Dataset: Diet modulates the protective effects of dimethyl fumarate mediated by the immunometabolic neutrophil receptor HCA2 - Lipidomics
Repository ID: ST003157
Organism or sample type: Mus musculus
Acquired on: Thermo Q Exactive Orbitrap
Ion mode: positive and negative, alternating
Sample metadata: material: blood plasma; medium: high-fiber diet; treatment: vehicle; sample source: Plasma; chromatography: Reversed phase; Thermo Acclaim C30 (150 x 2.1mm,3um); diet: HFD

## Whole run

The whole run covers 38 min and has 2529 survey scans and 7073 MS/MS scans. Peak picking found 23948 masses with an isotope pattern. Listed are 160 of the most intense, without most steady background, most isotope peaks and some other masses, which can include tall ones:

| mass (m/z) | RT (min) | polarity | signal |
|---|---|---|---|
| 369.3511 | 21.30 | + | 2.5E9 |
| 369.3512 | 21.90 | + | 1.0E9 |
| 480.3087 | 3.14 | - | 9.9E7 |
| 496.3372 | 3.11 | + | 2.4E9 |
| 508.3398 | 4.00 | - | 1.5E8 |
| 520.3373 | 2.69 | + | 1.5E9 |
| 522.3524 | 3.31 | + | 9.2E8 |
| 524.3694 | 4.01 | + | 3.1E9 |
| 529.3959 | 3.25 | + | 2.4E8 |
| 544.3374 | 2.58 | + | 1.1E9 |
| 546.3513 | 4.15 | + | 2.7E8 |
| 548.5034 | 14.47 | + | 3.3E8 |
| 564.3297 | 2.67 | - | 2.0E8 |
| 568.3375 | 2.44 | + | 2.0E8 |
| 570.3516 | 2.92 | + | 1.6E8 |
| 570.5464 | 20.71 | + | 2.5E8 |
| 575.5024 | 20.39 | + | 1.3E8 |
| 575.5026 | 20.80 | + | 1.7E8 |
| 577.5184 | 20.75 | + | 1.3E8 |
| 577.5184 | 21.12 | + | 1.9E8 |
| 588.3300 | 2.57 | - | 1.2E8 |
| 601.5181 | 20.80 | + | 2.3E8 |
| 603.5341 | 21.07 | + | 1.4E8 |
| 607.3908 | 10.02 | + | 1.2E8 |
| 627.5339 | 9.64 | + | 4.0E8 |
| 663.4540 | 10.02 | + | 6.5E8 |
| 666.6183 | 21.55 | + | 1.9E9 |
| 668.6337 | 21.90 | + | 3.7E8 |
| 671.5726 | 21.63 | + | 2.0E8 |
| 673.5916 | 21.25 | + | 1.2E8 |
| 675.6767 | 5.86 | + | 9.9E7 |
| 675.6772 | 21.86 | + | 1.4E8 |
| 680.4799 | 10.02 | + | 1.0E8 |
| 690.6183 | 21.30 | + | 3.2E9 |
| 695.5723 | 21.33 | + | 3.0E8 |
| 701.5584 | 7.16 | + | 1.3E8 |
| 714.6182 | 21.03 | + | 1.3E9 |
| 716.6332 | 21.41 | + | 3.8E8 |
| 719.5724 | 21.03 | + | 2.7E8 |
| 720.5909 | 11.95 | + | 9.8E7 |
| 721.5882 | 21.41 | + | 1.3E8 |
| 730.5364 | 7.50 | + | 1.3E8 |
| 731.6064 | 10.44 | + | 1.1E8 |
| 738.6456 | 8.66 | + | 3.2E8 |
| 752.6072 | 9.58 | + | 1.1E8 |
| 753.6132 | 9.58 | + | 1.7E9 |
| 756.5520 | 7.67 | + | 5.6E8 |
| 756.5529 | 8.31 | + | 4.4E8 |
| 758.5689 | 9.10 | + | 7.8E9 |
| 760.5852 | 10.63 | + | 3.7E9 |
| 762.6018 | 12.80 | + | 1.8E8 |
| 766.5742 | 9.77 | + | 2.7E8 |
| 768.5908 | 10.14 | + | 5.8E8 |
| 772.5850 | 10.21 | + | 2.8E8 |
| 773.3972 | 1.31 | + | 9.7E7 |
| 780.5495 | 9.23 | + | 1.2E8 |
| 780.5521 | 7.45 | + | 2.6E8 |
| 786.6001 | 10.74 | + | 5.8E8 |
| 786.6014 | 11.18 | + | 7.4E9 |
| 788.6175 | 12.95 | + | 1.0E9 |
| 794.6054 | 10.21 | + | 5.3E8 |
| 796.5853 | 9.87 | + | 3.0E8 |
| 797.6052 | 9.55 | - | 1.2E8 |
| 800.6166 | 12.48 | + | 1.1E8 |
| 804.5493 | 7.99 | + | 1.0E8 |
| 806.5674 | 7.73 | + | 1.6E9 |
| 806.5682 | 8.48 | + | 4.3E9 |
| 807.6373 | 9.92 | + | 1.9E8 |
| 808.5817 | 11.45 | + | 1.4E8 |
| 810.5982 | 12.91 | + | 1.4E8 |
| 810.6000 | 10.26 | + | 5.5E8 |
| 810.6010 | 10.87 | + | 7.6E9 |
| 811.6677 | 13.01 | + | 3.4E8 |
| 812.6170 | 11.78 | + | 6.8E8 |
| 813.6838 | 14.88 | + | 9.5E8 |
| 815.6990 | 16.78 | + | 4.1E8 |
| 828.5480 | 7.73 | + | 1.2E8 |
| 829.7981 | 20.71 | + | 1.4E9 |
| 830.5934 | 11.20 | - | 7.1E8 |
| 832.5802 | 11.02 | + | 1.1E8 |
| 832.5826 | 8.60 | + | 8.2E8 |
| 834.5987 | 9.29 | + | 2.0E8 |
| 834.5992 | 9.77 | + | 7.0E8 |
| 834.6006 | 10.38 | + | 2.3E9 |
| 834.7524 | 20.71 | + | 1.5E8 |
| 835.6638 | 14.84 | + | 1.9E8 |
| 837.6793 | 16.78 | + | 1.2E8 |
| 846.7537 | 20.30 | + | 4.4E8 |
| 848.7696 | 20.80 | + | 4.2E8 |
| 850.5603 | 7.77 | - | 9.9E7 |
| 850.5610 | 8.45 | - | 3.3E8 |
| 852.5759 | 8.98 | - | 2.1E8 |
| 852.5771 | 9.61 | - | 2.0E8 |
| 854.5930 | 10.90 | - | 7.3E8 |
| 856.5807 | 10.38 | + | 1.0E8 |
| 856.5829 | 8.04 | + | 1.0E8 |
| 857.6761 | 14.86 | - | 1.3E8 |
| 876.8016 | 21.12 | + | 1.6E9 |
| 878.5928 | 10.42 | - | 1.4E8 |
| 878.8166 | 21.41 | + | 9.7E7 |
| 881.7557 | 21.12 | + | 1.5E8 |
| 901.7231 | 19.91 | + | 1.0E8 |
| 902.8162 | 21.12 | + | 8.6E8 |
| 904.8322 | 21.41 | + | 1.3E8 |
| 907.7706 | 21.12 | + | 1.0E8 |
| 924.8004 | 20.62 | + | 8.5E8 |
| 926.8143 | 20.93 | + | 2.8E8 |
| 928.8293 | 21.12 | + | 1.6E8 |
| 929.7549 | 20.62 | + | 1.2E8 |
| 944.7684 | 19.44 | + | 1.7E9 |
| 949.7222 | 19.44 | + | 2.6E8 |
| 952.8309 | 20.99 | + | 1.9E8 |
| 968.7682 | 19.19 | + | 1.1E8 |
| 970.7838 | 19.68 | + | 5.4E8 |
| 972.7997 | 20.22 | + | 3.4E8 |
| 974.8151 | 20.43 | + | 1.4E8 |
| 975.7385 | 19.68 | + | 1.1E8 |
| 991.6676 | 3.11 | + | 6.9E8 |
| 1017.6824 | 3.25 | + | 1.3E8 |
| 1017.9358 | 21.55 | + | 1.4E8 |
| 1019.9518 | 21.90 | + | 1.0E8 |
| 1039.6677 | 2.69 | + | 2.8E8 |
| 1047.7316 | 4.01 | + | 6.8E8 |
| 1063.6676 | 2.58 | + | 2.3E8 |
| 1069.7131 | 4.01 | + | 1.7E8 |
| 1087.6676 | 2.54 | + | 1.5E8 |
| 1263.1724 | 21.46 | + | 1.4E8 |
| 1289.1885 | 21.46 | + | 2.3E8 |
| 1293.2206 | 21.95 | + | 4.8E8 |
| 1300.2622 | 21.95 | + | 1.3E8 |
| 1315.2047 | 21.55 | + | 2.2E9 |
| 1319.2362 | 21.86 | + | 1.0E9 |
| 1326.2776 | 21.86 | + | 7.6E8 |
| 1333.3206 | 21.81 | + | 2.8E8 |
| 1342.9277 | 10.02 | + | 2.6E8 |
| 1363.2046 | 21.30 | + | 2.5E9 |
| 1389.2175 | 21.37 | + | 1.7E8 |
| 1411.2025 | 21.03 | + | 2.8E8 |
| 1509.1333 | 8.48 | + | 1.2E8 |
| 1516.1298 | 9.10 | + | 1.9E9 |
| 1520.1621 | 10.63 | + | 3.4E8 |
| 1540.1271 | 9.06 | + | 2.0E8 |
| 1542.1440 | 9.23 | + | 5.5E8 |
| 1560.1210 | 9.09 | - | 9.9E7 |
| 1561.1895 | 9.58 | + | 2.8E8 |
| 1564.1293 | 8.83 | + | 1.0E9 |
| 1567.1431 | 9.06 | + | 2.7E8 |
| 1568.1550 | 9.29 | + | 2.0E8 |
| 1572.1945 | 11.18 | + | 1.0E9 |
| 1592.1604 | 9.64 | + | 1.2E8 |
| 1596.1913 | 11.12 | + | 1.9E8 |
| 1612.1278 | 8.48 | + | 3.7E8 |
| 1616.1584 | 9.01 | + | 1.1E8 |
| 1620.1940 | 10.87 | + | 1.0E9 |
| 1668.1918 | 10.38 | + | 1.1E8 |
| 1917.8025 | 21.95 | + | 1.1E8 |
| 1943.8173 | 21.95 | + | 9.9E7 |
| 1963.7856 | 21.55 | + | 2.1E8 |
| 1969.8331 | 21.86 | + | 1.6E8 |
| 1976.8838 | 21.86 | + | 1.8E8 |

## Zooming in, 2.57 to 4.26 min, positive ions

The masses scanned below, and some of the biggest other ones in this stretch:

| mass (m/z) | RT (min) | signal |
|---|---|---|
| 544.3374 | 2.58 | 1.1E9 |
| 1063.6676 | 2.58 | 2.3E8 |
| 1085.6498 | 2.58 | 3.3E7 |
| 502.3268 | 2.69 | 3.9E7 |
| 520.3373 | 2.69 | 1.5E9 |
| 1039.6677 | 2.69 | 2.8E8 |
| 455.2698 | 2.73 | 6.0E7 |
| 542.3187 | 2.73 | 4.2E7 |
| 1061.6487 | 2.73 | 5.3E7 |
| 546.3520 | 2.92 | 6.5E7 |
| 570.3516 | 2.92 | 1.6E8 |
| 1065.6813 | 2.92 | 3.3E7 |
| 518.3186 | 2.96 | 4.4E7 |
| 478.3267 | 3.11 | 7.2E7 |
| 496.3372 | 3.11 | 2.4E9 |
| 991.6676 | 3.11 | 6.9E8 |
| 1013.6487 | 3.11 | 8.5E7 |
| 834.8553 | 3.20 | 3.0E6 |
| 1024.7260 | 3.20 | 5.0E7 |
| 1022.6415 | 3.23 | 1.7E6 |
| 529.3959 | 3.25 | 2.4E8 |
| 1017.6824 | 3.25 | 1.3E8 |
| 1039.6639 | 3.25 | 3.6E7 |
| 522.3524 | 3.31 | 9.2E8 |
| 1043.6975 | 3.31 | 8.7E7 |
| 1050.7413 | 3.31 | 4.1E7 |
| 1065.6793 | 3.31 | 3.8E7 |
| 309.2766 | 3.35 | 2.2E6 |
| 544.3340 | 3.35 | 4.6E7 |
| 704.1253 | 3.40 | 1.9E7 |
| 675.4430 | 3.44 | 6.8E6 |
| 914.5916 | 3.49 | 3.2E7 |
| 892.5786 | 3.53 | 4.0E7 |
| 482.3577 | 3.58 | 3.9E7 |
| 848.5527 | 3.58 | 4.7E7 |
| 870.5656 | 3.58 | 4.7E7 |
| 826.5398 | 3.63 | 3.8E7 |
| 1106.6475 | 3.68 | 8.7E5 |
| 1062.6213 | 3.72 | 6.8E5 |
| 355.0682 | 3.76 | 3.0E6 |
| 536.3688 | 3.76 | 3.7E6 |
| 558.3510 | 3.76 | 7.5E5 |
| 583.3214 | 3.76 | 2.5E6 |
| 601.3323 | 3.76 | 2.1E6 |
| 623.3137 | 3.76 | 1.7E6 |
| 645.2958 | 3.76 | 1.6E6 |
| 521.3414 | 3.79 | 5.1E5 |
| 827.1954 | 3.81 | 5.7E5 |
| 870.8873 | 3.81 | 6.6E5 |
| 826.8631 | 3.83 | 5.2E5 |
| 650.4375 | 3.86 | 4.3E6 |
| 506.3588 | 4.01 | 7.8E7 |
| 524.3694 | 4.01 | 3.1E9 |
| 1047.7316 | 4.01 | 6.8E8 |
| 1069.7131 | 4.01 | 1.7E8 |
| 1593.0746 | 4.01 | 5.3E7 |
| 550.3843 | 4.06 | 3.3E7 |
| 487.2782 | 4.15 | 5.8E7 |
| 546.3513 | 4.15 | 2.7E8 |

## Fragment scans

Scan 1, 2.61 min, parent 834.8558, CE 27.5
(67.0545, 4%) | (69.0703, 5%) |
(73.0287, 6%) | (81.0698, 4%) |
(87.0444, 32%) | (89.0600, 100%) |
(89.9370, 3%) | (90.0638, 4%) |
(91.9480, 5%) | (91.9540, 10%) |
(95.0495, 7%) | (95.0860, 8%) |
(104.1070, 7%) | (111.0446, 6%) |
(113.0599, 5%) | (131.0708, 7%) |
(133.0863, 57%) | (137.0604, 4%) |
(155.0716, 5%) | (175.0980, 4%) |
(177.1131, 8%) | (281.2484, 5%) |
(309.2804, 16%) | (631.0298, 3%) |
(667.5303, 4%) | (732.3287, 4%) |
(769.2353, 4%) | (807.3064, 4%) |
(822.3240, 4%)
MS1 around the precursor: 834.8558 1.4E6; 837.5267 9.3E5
Low-mass fragments fit 104.1070 C5H14NO+, 95.0860 C7H11+, 89.0600 C4H9O2+, 87.0444 C4H7O2+, 73.0287 C3H5O2+, 69.0703 C5H9+. Possible markers: 89.0600 (polyethylene glycol unit).

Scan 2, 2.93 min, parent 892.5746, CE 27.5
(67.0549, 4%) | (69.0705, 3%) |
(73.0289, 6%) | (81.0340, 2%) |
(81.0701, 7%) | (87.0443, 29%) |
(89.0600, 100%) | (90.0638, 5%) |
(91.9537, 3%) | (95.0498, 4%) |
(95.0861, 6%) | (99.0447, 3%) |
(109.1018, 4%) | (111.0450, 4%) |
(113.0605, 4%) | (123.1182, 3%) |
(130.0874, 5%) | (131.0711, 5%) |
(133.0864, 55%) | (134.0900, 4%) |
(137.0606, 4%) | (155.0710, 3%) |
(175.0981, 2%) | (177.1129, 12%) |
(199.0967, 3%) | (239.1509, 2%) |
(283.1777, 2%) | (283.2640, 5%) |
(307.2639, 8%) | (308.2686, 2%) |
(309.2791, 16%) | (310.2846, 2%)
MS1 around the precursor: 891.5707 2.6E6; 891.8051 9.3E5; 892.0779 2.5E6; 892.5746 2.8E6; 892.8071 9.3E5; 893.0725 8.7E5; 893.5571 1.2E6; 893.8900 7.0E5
Low-mass fragments fit 95.0861 C7H11+, 89.0600 C4H9O2+, 87.0443 C4H7O2+, 81.0701 C6H9+, 73.0289 C3H5O2+. Possible markers: 89.0600 (polyethylene glycol unit). The spectrum may be mixed.

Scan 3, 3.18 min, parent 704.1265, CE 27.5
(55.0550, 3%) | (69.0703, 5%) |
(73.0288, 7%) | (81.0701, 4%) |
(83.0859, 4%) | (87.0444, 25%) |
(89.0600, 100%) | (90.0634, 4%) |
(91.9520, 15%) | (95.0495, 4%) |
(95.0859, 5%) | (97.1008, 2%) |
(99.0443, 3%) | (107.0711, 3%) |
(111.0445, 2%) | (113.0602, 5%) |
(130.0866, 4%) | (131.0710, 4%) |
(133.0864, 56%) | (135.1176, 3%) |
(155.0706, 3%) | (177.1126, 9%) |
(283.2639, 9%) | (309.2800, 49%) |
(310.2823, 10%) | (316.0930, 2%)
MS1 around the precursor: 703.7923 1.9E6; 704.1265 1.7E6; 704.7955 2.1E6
Low-mass fragments fit 89.0600 C4H9O2+, 87.0444 C4H7O2+, 73.0288 C3H5O2+. Possible markers: 89.0600 (polyethylene glycol unit). The spectrum may be mixed.

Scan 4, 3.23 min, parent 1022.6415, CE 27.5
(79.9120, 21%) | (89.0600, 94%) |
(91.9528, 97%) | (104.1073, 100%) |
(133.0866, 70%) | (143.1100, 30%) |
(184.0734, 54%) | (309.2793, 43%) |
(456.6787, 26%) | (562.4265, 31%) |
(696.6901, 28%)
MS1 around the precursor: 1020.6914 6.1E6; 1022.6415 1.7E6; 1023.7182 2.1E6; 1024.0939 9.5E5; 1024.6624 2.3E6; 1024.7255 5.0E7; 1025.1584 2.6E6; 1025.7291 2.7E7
Low-mass fragments fit 104.1073 C5H14NO+, 89.0600 C4H9O2+. Possible markers: 104.1073 (choline), 89.0600 (polyethylene glycol unit).

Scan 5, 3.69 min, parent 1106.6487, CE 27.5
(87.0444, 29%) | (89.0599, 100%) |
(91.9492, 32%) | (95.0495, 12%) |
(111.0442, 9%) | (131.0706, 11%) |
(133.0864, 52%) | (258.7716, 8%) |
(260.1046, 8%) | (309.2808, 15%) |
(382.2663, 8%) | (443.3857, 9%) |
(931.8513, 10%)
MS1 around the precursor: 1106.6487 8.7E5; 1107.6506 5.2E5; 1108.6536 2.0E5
Low-mass fragments fit 89.0599 C4H9O2+, 87.0444 C4H7O2+. Possible markers: 89.0599 (polyethylene glycol unit).

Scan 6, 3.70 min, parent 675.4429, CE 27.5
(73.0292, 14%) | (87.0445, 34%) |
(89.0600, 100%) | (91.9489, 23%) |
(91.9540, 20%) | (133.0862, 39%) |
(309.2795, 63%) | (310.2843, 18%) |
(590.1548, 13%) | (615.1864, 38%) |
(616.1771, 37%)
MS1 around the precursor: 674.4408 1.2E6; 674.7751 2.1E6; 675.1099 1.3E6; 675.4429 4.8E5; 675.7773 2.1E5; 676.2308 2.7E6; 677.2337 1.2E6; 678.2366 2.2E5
Low-mass fragments fit 89.0600 C4H9O2+, 87.0445 C4H7O2+, 73.0292 C3H5O2+. Possible markers: 89.0600 (polyethylene glycol unit). The spectrum may be mixed.

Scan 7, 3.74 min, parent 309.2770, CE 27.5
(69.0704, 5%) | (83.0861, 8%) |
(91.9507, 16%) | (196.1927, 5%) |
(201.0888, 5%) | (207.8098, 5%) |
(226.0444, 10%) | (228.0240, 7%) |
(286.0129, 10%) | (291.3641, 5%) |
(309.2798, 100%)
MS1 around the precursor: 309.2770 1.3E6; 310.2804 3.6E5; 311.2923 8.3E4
Ion formula probably C20H37O2+. A better scan would help confirm this.

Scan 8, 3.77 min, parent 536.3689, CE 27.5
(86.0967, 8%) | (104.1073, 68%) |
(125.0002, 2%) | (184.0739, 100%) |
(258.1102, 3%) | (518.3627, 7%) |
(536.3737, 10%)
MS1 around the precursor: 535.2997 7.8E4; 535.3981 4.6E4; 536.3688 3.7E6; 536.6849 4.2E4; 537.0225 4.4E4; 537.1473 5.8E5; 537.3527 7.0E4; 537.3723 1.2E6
Level 3: LPC 19:1 | C27H54NO7P | [M+H]+.
Assigned peaks:
  86.0967 = C5H12N+
  104.1073 = C5H14NO+
  184.0739 = C5H15NO4P+
  518.3627 = C27H53NO6P+ loss of H2O
  536.3737 = C27H55NO7P+ precursor

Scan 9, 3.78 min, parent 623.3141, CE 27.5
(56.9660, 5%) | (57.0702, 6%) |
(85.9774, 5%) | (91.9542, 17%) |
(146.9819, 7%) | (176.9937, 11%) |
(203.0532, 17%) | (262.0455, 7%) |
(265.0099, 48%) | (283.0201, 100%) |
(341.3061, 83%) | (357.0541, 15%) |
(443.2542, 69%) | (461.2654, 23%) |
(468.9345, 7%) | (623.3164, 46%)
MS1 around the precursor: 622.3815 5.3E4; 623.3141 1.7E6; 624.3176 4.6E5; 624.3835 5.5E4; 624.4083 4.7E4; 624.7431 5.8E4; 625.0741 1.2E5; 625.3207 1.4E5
A weak lead: LPI 18:0, C27H53O12P, [M+Na]+. This ion alone may not settle the call.
Assigned peaks:
  57.0702 = C4H9+
  146.9819 = C2H5NaO4P+
  176.9937 = C3H7NaO5P+
  203.0532 = C6H12NaO6+
  341.3061 = C21H41O3+
  357.0541 = C9H19NaO11P+
  443.2542 = C21H41NaO6P+
  461.2654 = C21H43NaO7P+
  623.3164 = C27H53NaO12P+ precursor

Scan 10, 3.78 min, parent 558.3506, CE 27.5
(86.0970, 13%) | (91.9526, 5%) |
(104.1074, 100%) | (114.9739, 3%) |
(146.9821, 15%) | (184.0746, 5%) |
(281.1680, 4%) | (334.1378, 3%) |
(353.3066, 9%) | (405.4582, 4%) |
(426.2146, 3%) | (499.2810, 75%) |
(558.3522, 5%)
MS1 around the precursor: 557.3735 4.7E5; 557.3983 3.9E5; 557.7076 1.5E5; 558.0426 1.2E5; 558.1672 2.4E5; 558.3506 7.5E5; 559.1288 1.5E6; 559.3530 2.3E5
Comes out with scan 8, and the two masses fit one molecule, C27H54NO7P, as [M+H]+ there and [M+Na]+ here. A weak lead: LPC 19:1, C27H54NO7P, [M+Na]+.
Assigned peaks:
  86.0970 = C5H12N+
  104.1074 = C5H14NO+
  146.9821 = C2H5NaO4P+
  499.2810 = C24H45NaO7P+ loss of C3H9N
  558.3522 = C27H54NNaO7P+ precursor

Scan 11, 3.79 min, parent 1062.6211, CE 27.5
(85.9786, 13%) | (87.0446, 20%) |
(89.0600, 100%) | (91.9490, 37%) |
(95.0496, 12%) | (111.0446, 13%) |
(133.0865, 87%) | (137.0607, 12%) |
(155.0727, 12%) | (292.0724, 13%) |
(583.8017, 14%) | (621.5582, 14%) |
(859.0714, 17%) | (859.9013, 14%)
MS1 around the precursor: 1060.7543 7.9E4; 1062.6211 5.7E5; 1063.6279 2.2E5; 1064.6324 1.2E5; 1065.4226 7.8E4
Low-mass fragments fit 89.0600 C4H9O2+, 87.0446 C4H7O2+. Possible markers: 89.0600 (polyethylene glycol unit).

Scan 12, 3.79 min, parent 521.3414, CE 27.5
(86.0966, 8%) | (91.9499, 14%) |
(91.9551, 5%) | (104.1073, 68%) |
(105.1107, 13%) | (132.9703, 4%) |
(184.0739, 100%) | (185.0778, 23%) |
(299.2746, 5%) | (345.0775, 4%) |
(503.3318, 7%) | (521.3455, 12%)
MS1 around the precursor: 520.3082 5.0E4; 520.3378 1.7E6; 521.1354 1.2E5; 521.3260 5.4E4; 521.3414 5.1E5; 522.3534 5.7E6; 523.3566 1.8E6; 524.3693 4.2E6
Likely the lipid LPC 18:2 (C26H50NO7P, [M+H]+). What was isolated is the M+1 isotope of that ion.

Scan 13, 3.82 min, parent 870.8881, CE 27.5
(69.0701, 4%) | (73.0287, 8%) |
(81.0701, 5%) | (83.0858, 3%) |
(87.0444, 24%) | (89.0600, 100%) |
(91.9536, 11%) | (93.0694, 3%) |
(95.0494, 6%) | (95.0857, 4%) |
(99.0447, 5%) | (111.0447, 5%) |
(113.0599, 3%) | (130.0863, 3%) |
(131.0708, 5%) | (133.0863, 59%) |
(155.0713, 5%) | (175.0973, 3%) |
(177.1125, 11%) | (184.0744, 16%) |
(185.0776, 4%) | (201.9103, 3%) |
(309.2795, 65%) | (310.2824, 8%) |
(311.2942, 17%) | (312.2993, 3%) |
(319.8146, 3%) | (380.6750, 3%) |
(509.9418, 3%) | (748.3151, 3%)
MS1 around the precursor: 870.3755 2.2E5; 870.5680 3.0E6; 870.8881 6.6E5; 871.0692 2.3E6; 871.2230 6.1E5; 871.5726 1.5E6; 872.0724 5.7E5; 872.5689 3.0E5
Low-mass fragments fit 89.0600 C4H9O2+, 87.0444 C4H7O2+, 73.0287 C3H5O2+. Possible markers: 89.0600 (polyethylene glycol unit). The spectrum may be mixed.

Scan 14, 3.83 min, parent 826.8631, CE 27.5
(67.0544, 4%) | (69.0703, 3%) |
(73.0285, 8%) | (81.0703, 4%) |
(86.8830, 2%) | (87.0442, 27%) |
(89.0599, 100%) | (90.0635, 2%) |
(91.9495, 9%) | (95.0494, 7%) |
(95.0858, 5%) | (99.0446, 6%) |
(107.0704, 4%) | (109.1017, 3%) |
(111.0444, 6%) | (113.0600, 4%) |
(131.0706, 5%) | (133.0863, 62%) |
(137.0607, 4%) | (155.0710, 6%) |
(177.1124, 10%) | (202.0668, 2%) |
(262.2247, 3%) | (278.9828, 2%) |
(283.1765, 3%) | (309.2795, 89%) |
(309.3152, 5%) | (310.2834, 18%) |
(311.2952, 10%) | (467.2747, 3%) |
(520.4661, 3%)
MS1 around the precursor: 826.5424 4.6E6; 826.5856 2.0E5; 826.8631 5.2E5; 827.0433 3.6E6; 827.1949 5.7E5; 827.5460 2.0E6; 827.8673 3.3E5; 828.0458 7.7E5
Low-mass fragments fit 95.0858 C7H11+, 89.0599 C4H9O2+, 87.0442 C4H7O2+, 73.0285 C3H5O2+. Possible markers: 89.0599 (polyethylene glycol unit). The spectrum may be mixed.

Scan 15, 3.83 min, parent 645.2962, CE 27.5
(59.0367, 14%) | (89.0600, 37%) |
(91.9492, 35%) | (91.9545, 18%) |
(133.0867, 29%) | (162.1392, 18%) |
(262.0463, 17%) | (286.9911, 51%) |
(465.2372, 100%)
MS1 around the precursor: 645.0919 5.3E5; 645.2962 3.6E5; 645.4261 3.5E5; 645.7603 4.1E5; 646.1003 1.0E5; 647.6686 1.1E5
Appears at about the same time as scan 9, and the two masses fit one molecule, C27H53O12P, as [M+Na]+ there and [M+2Na-H]+ here. From this scan alone: Neutral losses: C6H12O6 to 465.2372. Low-mass fragments fit 89.0600 C4H9O2+. Possible markers: 89.0600 (polyethylene glycol unit). The spectrum may be mixed.

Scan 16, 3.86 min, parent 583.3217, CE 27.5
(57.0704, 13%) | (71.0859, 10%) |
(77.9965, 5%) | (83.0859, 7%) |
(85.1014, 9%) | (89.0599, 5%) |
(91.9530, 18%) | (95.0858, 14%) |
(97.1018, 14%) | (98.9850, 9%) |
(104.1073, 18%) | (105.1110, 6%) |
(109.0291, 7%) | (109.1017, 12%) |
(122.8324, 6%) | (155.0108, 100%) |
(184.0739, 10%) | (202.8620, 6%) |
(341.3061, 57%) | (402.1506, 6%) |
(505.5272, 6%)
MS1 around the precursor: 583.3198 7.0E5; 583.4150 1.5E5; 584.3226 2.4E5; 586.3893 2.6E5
Likely the lipid LPI 18:0 (C27H53O12P, [M+H-H2O]+).
Assigned peaks:
  57.0704 = C4H9+
  71.0859 = C5H11+
  83.0859 = C6H11+
  85.1014 = C6H13+
  89.0599 = C4H9O2+
  95.0858 = C7H11+
  97.1018 = C7H13+
  98.9850 = H4O4P+
  109.0291 = C6H5O2+
  109.1017 = C8H13+
  155.0108 = C3H8O5P+
  341.3061 = C21H41O3+

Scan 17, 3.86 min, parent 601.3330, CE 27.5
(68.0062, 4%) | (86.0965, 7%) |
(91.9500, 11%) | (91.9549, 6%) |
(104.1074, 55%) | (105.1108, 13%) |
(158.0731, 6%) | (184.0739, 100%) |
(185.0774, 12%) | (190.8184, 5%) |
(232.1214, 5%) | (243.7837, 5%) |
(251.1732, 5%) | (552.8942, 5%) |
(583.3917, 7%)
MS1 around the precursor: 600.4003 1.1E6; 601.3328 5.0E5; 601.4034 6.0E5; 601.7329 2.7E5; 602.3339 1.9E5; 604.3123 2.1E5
Elutes with scan 9, and together they fit one molecule, C27H53O12P, as [M+Na]+ there and [M+H]+ here. From this scan alone: Low-mass fragments fit 104.1074 C5H14NO+, 86.0965 C5H12N+. Possible markers: 104.1074 (choline). The spectrum may be mixed.

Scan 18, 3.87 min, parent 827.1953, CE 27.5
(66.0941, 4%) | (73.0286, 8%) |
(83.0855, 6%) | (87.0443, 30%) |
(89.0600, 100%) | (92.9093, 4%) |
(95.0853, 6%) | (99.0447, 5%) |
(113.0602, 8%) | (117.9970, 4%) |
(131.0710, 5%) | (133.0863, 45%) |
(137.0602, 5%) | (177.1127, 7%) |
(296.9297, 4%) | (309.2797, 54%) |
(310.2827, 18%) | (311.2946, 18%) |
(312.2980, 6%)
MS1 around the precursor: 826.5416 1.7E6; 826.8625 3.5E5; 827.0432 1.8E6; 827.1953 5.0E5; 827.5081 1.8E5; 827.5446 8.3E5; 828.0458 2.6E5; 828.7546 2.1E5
Low-mass fragments fit 89.0600 C4H9O2+, 87.0443 C4H7O2+, 83.0855 C6H11+, 73.0286 C3H5O2+. Possible markers: 89.0600 (polyethylene glycol unit). The spectrum may be mixed.

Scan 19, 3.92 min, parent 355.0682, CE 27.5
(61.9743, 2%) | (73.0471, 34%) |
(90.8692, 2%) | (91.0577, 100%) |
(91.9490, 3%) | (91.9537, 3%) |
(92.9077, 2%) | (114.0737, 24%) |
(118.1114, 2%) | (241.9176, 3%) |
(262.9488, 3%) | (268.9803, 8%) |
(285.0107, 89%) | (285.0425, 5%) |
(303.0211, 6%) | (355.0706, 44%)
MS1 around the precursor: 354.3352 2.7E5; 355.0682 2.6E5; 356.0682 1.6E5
Reads as siloxane background ion.

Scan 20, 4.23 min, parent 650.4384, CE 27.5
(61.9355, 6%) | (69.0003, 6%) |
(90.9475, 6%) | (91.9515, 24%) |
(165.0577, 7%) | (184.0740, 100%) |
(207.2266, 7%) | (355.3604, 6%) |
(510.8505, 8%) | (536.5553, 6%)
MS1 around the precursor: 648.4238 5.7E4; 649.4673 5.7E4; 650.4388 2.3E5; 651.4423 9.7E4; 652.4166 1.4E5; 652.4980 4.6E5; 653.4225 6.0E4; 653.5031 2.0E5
A weak lead: PC 25:1;O, C33H64NO9P, [M+H]+.
Assigned peaks:
  184.0740 = C5H15NO4P+
  355.3604 = C23H47O2+

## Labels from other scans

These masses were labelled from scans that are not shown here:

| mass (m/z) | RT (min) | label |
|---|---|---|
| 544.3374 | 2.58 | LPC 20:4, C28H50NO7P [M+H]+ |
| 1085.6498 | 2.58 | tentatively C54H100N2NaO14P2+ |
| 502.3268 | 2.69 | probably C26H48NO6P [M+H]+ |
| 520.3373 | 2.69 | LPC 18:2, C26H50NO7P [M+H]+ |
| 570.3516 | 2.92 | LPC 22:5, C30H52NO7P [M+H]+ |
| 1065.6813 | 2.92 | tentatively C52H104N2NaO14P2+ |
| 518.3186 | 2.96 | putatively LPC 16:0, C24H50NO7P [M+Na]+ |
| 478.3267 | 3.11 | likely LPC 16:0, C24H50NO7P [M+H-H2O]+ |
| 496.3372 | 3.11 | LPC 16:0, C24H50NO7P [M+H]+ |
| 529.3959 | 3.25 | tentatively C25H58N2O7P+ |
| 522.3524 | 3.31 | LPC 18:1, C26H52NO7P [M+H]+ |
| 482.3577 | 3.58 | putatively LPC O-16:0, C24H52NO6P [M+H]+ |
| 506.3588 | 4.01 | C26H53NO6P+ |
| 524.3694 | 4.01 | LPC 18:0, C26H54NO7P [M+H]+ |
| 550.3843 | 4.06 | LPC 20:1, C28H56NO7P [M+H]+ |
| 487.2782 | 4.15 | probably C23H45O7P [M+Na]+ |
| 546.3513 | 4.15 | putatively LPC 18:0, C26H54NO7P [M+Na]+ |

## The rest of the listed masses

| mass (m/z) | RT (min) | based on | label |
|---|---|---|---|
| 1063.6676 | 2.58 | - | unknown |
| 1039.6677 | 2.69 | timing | probably [2M+H]+ of the molecule that gives 520.3373 (LPC 18:2) |
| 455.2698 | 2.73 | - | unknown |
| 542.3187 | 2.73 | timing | probably [M+Na]+ of the molecule that gives 520.3373 (LPC 18:2) |
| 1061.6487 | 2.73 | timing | probably [2M+Na]+ of the molecule that gives 520.3373 (LPC 18:2) |
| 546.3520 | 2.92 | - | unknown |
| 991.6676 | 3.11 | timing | probably [2M+H]+ of the molecule that gives 496.3372 (LPC 16:0) |
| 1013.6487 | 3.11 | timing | probably [2M+Na]+ of the molecule that gives 496.3372 (LPC 16:0) |
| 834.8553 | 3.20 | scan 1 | unknown |
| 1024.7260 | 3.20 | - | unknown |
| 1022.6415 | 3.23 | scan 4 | unknown |
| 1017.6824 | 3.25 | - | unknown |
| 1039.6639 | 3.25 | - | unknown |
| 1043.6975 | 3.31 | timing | probably [2M+H]+ of the molecule that gives 522.3524 (LPC 18:1) |
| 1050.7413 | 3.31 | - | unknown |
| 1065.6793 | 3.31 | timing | probably [2M+Na]+ of the molecule that gives 522.3524 (LPC 18:1) |
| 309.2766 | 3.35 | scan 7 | tentatively C20H37O2+ |
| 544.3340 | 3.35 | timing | probably [M+Na]+ of the molecule that gives 522.3524 (LPC 18:1) |
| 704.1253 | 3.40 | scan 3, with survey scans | probably an isotope peak of 703.7908 |
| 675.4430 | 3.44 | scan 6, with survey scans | probably an isotope peak of 674.4400 |
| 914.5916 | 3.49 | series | likely a PEG-type polymer or detergent, one of a series with steps of C2H4O |
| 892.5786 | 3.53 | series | likely a PEG-type polymer or detergent, one of a series with steps of C2H4O |
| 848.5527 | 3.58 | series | likely a PEG-type polymer or detergent, one of a series with steps of C2H4O |
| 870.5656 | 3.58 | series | likely a PEG-type polymer or detergent, one of a series with steps of C2H4O |
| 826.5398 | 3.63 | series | likely a PEG-type polymer or detergent, one of a series with steps of C2H4O |
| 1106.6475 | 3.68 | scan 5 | unknown |
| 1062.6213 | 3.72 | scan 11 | unknown |
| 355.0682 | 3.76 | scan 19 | probably a siloxane background ion |
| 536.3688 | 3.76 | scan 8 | LPC 19:1, C27H54NO7P [M+H]+ |
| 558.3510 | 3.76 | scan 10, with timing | probably [M+Na]+ of the molecule that gives 536.3688 (LPC 19:1) |
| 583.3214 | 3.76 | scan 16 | likely LPI 18:0, C27H53O12P [M+H-H2O]+ |
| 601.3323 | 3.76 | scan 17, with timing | probably [M+H]+ of the molecule that gives 623.3137 (tentatively LPI 18:0) |
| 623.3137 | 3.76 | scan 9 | tentatively LPI 18:0, C27H53O12P [M+Na]+ |
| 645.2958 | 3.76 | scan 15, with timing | probably [M+2Na-H]+ of the molecule that gives 623.3137 (tentatively LPI 18:0) |
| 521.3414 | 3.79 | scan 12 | perhaps an isotope peak of C26H51NO7P+ |
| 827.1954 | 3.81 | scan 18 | unknown |
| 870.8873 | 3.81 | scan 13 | unknown |
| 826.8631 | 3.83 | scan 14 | unknown |
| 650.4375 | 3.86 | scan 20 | tentatively PC 25:1;O, C33H64NO9P [M+H]+ |
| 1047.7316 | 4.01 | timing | probably [2M+H]+ of the molecule that gives 524.3694 (LPC 18:0) |
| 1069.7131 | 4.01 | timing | probably [2M+Na]+ of the molecule that gives 524.3694 (LPC 18:0) |
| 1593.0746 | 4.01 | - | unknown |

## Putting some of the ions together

- At 2.69 min, 4 masses probably come from one molecule, LPC 18:2 (C26H50NO7P): 520.3373 [M+H]+, 542.3187 [M+Na]+, 1039.6677 [2M+H]+ and 1061.6487 [2M+Na]+.
- At 3.11 min, 3 masses probably come from one molecule, LPC 16:0 (C24H50NO7P): 496.3372 [M+H]+, 991.6676 [2M+H]+ and 1013.6487 [2M+Na]+.
- At 3.31 min, 4 masses probably come from one molecule, LPC 18:1 (C26H52NO7P): 522.3524 [M+H]+, 544.3340 [M+Na]+, 1043.6975 [2M+H]+ and 1065.6793 [2M+Na]+.
- At 3.76 min, 2 masses probably come from one molecule, LPC 19:1 (C27H54NO7P): 536.3688 [M+H]+ and 558.3510 [M+Na]+.
- At 3.76 min, 3 masses probably come from one molecule, tentatively LPI 18:0 (C27H53O12P): 623.3137 [M+Na]+, 601.3323 [M+H]+ and 645.2958 [M+2Na-H]+.
- At 4.01 min, 3 masses probably come from one molecule, LPC 18:0 (C26H54NO7P): 524.3694 [M+H]+, 1047.7316 [2M+H]+ and 1069.7131 [2M+Na]+.